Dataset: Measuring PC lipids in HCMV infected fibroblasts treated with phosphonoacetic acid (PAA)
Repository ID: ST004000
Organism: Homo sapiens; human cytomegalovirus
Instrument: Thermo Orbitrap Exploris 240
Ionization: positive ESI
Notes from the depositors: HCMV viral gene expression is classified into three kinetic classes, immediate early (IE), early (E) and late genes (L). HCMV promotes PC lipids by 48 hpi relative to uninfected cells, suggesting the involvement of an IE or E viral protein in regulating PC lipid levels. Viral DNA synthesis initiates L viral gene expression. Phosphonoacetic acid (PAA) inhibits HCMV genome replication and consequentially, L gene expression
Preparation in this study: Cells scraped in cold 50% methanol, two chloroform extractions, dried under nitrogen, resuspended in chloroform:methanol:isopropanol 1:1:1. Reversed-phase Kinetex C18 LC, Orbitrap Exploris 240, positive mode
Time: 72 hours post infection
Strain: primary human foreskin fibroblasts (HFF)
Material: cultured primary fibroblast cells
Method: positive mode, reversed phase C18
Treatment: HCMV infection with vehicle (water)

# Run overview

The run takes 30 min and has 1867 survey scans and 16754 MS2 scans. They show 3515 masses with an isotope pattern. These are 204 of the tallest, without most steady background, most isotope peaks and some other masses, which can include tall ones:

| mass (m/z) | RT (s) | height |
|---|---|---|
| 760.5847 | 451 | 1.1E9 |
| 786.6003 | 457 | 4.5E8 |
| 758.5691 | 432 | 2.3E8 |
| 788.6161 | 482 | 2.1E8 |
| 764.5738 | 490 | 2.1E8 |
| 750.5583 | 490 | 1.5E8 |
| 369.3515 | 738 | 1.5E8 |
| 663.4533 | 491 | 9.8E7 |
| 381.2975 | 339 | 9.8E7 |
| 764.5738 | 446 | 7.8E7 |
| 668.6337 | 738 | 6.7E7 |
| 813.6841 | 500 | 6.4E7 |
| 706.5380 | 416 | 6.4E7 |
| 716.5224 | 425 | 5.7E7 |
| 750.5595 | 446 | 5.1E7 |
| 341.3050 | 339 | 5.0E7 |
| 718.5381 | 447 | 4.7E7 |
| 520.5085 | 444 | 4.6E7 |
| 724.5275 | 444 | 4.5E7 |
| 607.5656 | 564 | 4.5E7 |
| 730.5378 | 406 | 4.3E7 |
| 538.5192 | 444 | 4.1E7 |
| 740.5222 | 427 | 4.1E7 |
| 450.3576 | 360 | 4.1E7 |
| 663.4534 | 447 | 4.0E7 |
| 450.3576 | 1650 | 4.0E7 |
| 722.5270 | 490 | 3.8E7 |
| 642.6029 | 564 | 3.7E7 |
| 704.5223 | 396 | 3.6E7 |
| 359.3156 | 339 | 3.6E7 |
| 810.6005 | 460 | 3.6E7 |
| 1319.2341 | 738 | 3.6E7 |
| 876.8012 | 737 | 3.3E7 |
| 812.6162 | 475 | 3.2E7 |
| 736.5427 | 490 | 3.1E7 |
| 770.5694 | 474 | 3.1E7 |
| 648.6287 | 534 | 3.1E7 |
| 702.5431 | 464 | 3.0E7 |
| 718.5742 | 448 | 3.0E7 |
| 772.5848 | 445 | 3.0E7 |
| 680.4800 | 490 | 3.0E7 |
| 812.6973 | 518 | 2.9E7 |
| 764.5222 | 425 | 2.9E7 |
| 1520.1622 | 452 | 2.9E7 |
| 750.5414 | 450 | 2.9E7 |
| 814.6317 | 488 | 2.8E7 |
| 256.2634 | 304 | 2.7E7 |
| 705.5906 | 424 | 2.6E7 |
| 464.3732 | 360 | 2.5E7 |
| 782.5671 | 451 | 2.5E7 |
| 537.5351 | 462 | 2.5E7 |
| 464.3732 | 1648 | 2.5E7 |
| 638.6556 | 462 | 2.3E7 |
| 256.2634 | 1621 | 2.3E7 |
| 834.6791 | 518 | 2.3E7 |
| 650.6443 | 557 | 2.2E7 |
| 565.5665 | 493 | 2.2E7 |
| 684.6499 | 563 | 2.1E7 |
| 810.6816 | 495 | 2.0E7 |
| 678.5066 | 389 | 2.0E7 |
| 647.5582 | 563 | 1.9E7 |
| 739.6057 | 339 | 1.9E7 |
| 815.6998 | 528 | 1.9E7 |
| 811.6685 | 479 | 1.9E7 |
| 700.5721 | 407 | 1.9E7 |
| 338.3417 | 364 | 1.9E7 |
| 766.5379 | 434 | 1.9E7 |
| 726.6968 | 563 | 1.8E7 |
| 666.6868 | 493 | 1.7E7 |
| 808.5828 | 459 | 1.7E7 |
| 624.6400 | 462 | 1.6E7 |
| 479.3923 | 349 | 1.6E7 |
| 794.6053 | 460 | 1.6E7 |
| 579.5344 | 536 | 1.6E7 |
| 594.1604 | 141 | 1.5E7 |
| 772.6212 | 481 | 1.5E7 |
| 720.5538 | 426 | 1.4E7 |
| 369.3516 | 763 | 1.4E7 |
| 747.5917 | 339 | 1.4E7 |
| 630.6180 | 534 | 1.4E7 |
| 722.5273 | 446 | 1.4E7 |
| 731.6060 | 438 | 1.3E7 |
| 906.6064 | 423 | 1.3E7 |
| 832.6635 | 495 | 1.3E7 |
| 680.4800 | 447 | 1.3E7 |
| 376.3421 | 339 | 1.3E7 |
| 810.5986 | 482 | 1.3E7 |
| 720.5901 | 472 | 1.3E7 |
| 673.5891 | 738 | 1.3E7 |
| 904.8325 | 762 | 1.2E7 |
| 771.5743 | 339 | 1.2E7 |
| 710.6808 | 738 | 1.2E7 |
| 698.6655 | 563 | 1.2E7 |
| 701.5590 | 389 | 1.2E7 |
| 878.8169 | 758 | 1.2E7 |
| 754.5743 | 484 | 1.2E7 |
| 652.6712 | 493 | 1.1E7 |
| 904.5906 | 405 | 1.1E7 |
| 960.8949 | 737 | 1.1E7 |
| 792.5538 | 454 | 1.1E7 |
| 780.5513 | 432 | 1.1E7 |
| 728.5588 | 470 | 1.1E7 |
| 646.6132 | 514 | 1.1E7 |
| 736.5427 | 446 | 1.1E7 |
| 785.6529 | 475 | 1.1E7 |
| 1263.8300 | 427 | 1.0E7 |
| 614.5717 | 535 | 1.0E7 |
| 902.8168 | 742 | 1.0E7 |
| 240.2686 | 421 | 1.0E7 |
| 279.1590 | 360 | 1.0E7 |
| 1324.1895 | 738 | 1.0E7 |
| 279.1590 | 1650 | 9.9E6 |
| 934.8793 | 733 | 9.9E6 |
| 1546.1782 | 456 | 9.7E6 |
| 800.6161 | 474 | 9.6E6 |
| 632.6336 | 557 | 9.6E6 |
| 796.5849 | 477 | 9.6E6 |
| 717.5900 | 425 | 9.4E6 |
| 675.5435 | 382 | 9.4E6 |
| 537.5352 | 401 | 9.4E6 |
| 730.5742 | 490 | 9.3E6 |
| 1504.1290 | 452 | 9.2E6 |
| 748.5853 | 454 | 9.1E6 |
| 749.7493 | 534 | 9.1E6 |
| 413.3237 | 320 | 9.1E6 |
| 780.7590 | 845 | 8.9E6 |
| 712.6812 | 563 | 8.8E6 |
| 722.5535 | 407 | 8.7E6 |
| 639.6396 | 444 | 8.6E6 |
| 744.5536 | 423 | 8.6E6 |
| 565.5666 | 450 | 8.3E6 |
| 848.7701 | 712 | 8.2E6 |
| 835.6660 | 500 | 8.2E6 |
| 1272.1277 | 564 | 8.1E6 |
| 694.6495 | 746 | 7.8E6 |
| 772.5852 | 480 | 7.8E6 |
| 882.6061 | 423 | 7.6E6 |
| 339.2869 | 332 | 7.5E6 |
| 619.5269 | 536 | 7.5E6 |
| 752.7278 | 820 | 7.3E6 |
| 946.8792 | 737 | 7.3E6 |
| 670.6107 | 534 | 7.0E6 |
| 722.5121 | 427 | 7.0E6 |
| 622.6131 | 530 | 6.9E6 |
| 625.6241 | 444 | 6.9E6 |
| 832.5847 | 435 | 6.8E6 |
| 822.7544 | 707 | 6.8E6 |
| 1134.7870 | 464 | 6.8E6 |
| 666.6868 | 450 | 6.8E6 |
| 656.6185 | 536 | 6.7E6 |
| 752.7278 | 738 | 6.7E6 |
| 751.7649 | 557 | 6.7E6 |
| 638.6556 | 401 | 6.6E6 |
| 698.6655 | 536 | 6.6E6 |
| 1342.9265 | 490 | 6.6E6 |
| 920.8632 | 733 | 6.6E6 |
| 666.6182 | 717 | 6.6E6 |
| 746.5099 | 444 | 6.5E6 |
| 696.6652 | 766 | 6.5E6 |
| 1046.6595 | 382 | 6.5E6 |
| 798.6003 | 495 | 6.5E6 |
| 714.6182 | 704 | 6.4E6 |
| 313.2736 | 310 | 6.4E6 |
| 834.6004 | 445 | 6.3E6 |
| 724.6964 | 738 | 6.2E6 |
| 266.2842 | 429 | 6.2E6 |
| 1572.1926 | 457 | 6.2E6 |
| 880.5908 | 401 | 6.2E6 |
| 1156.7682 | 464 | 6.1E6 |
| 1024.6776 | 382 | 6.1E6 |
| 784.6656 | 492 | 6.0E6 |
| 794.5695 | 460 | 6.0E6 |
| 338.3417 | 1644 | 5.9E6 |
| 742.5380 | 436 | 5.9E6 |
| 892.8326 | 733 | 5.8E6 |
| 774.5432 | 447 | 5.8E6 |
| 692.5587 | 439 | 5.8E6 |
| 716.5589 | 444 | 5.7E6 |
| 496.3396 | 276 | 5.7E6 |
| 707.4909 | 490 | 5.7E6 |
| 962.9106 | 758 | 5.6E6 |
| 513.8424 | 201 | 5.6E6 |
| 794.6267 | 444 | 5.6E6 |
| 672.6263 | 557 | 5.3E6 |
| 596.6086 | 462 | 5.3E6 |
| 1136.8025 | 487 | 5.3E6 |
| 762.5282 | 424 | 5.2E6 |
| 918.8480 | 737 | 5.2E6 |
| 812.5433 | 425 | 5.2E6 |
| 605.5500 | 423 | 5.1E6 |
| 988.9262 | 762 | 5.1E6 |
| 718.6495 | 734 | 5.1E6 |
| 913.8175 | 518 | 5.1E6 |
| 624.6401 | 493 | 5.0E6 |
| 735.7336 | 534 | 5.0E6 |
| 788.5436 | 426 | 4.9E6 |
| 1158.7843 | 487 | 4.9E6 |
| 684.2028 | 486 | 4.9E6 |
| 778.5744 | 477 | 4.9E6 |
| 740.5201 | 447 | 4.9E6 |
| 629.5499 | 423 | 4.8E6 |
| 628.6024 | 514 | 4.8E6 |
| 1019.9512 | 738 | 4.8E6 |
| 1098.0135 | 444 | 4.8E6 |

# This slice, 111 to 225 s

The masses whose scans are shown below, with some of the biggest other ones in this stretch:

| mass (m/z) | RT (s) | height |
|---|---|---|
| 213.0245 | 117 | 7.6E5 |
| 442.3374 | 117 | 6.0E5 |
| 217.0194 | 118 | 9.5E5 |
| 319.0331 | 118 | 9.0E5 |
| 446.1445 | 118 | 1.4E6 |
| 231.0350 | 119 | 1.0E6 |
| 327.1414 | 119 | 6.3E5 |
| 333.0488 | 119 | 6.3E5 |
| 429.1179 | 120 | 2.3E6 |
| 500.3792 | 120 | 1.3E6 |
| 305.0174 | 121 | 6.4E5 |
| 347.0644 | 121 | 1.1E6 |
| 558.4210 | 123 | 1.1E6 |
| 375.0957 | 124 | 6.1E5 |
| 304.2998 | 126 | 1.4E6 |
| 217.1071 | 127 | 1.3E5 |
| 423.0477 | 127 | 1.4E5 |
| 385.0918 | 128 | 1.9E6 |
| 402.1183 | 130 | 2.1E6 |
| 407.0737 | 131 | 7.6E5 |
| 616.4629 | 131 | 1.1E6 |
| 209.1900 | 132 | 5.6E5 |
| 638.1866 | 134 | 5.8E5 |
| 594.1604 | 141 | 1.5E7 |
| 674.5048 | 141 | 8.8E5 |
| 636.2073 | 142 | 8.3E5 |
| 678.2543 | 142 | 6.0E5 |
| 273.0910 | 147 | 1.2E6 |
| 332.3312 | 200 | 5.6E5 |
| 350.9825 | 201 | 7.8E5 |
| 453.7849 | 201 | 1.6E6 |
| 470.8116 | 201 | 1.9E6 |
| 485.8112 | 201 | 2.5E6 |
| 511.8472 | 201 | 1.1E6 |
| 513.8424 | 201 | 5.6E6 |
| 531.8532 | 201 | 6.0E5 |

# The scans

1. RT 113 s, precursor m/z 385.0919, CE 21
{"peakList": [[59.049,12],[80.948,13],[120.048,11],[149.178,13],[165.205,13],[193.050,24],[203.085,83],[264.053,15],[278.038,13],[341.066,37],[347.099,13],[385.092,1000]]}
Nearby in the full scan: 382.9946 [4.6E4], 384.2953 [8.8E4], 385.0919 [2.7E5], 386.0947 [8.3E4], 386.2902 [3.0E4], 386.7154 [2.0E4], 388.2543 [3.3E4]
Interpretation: Tentatively O=C1OCCOC(=O)c2ccc(cc2)C(=O)OCCOC(=O)c2ccc1cc2 (C20H16O8, [M+H]+). This scan alone may not settle the call. (p = 0.57).
Assigned peaks: 59.049: C3H7O+ | 193.050: C10H9O4+ | 203.085: C16H11+ | 341.066: C18H13O7+ | 385.092: C20H17O8+ precursor
Chance of each structure for C20H16O8 [M+H]+: O=C1OCCOC(=O)c2ccc(cc2)C(=O)OCCOC(=O)c2ccc1cc2 57% | O=C1OCCOC(=O)c2cccc(c2)C(=O)OCCOC(=O)c2cccc1c2 3% | none of these 40%

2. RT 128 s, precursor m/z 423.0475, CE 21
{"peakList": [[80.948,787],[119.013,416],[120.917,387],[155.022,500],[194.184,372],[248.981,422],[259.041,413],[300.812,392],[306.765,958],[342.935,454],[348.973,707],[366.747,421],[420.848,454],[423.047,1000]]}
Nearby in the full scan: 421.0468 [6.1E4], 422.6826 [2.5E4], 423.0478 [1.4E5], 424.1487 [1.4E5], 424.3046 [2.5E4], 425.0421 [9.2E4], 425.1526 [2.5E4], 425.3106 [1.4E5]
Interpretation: This mass peaks at the same time as that of scan 1, and together they fit one molecule, C20H16O8, as [M+H]+ there and [M+K]+ here. So this ion is probably C20H16KO8+.

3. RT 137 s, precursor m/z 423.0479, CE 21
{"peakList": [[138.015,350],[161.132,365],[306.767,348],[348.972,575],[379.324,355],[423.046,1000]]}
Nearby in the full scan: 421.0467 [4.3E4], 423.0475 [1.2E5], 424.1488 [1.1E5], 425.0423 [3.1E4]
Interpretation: This mass peaks at the same time as that of scan 1, and the two masses fit one molecule, C20H16O8, as [M+H]+ there and [M+K]+ here. So this ion is probably C20H16KO8+.

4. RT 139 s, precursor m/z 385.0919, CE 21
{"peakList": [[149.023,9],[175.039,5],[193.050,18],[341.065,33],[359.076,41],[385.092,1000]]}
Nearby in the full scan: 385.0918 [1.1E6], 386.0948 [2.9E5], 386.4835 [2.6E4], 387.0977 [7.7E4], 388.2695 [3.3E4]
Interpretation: Tentative composition C20H17O8+. (p = 0.87).
Assigned peaks: 149.023: C8H5O3+ | 175.039: C10H7O3+ | 193.050: C10H9O4+ | 341.065: C18H13O7+ | 359.076: C18H15O8+ | 385.092: C20H17O8+ precursor

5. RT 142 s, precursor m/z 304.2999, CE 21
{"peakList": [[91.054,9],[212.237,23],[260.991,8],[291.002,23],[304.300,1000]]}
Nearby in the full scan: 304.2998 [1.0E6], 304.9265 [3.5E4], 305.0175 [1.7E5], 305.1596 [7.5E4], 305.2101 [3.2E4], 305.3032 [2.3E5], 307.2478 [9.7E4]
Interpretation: Ion formula C21H38N+; adduct and structure open. (p = 1.00).
Assigned peaks: 91.054: C7H7+ | 212.237: C14H30N+ | 304.300: C21H38N+ precursor

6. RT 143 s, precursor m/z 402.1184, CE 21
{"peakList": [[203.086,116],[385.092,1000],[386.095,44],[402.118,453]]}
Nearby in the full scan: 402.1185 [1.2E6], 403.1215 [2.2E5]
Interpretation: This mass peaks at the same time as that of scan 1, and together they fit one molecule, C20H16O8, as [M+H]+ there and [M+NH4]+ here. The ion is then C20H20NO8+.
Assigned peaks: 203.086: C16H11+ | 385.092: C20H17O8+ | 402.118: C20H20NO8+ precursor

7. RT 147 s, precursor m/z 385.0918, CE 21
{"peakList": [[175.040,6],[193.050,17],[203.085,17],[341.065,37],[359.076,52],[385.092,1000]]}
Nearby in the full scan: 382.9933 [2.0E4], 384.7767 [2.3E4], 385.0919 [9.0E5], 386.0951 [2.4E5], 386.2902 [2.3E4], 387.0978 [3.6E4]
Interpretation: Tentative composition C20H17O8+. (p = 0.87).
Assigned peaks: 175.040: C10H7O3+ | 193.050: C10H9O4+ | 203.085: C16H11+ | 341.065: C18H13O7+ | 359.076: C18H15O8+ | 385.092: C20H17O8+ precursor

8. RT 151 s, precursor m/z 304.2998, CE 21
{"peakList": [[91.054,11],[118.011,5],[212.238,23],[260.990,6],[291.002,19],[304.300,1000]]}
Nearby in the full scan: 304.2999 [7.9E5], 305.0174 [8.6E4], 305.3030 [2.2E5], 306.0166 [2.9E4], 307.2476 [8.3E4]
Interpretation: Ion formula C21H38N+; adduct and structure open. (p = 1.00).
Assigned peaks: 91.054: C7H7+ | 212.238: C14H30N+ | 304.300: C21H38N+ precursor

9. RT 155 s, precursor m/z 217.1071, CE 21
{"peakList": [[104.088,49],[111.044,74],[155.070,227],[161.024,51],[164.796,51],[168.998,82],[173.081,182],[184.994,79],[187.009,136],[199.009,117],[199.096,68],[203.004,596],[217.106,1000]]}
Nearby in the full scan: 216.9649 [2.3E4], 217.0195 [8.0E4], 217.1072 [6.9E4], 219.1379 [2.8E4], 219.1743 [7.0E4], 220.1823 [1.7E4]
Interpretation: Tentative composition C10H17O5+. The call may need more than this one scan. The spectrum may be mixed.

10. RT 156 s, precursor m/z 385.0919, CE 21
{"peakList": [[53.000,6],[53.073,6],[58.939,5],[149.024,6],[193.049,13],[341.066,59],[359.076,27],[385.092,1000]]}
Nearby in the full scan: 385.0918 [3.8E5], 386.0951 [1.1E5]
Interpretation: Tentative composition C20H17O8+. (p = 0.87).
Assigned peaks: 149.024: C8H5O3+ | 193.049: C10H9O4+ | 341.066: C18H13O7+ | 359.076: C18H15O8+ | 385.092: C20H17O8+ precursor

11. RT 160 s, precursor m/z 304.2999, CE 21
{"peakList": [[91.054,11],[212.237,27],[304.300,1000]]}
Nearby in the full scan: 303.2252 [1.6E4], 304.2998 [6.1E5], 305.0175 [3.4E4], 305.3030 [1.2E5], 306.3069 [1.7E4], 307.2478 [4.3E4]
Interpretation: Benzododecinium, CCCCCCCCCCCC[N+](C)(C)Cc1ccccc1 or a close isomer (C21H38N, [M]+). (p = 0.97). Class: Benzene and substituted derivatives.
Assigned peaks: 91.054: C7H7+ | 212.237: C14H30N+ | 304.300: C21H38N+ precursor

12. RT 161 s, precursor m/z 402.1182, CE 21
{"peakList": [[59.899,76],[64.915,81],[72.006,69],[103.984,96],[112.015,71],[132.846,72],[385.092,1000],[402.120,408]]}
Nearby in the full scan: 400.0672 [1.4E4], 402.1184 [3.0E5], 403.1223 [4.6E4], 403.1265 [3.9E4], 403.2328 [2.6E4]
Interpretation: This mass peaks at the same time as that of scan 1, and the two masses fit one molecule, C20H16O8, as [M+H]+ there and [M+NH4]+ here. That would make the ion C20H20NO8+.
Assigned peaks: 385.092: C20H17O8+ | 402.120: C20H20NO8+ precursor

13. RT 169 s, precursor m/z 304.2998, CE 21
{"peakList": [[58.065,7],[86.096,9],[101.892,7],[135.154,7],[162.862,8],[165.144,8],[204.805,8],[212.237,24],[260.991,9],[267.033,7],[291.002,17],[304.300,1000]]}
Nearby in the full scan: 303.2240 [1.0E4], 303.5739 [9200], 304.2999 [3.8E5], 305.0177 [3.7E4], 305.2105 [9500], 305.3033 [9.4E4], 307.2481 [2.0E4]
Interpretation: [M]+ of C21H38N; a weak lead is Benzododecinium, CCCCCCCCCCCC[N+](C)(C)Cc1ccccc1 or something close to it.

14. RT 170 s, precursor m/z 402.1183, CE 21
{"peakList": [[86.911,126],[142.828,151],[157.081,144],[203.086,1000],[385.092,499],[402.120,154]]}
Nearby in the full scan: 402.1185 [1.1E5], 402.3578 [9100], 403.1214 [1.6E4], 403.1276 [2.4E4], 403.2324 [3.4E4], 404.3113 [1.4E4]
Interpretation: This mass peaks at the same time as that of scan 1, and the two masses fit one molecule, C20H16O8, as [M+H]+ there and [M+NH4]+ here. From this scan alone: Neutral losses: NH3 to 385.092. Formula candidates: C20H20NO8+, score 0.81; C17H21FNO9+, score 0.12. Top candidate: [M+NH4]+ of C20H16O8. If C20H20NO8+: peaks explained: 385.092 C20H17O8+, 203.086 C16H11+. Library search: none.

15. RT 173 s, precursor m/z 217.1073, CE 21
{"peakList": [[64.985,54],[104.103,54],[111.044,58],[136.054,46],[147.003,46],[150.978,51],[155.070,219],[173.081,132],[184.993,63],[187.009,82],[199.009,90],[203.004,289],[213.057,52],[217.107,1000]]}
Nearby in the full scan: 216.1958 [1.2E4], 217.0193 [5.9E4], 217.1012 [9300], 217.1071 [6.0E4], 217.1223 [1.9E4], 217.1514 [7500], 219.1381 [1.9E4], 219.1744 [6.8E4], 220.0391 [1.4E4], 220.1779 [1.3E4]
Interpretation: Tentative composition C10H17O5+. The call may need more than this one scan. The spectrum may be mixed.

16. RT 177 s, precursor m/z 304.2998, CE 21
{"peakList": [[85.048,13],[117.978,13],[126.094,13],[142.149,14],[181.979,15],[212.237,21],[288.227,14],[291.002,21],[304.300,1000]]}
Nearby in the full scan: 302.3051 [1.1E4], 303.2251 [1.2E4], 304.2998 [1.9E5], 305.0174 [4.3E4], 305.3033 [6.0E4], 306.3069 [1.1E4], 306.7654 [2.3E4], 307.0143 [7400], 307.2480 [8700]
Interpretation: Tentative composition C21H38N+.

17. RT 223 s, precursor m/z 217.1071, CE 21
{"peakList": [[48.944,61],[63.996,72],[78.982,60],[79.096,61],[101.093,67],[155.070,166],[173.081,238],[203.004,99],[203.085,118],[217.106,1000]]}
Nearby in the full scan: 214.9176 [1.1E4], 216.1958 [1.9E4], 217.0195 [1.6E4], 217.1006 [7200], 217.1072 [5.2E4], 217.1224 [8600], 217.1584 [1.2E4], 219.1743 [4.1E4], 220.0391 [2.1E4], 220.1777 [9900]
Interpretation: No formula scored well. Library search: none.

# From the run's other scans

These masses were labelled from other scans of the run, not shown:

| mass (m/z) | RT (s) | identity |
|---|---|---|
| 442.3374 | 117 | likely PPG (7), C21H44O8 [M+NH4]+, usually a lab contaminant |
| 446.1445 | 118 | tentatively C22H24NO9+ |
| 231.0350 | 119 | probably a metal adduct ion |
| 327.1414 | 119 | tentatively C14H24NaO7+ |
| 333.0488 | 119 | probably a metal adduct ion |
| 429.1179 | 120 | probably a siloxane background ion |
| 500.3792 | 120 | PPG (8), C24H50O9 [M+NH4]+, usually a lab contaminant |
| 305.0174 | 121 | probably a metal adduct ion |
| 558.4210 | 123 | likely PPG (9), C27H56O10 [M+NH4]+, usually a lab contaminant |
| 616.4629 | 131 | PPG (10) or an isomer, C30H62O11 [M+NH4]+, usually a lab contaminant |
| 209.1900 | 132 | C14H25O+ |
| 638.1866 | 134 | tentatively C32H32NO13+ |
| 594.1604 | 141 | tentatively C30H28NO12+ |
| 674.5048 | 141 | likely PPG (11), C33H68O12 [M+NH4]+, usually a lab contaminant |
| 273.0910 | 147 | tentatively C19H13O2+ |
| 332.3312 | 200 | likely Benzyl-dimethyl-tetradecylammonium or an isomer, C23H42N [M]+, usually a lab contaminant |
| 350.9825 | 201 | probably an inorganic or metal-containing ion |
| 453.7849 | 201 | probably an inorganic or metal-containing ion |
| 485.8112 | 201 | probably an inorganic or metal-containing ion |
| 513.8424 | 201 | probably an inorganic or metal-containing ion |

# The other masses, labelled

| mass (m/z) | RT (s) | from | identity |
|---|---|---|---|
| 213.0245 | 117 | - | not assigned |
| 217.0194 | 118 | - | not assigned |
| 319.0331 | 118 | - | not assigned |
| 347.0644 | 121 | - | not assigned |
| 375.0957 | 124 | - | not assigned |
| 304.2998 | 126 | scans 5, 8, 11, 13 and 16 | Benzododecinium or an isomer, C21H38N [M]+, usually a lab contaminant |
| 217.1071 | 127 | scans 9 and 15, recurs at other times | tentatively C10H17O5+ (the spectrum may be mixed) (perhaps background, or a peak's tail) |
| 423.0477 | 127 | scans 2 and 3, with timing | probably [M+K]+ of the molecule that gives 385.0918 (C20H16O8), usually a lab contaminant |
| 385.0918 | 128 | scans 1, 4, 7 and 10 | tentatively O=C1OCCOC(=O)c2ccc(cc2)C(=O)OCCOC(=O)c2ccc1cc2, C20H16O8 [M+H]+, usually a lab contaminant |
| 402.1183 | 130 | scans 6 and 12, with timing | probably [M+NH4]+ of the molecule that gives 385.0918 (C20H16O8), usually a lab contaminant |
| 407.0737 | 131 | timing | probably [M+Na]+ of the molecule that gives 385.0918 (C20H16O8), usually a lab contaminant |
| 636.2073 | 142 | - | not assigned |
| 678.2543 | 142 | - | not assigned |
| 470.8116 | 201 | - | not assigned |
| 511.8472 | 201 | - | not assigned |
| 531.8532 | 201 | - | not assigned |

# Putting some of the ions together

- At 128 s, 4 masses probably come from one molecule, tentatively O=C1OCCOC(=O)c2ccc(cc2)C(=O)OCCOC(=O)c2ccc1cc2 (C20H16O8), usually a lab contaminant: 385.0918 [M+H]+, 407.0737 [M+Na]+, 402.1183 [M+NH4]+ and 423.0477 [M+K]+.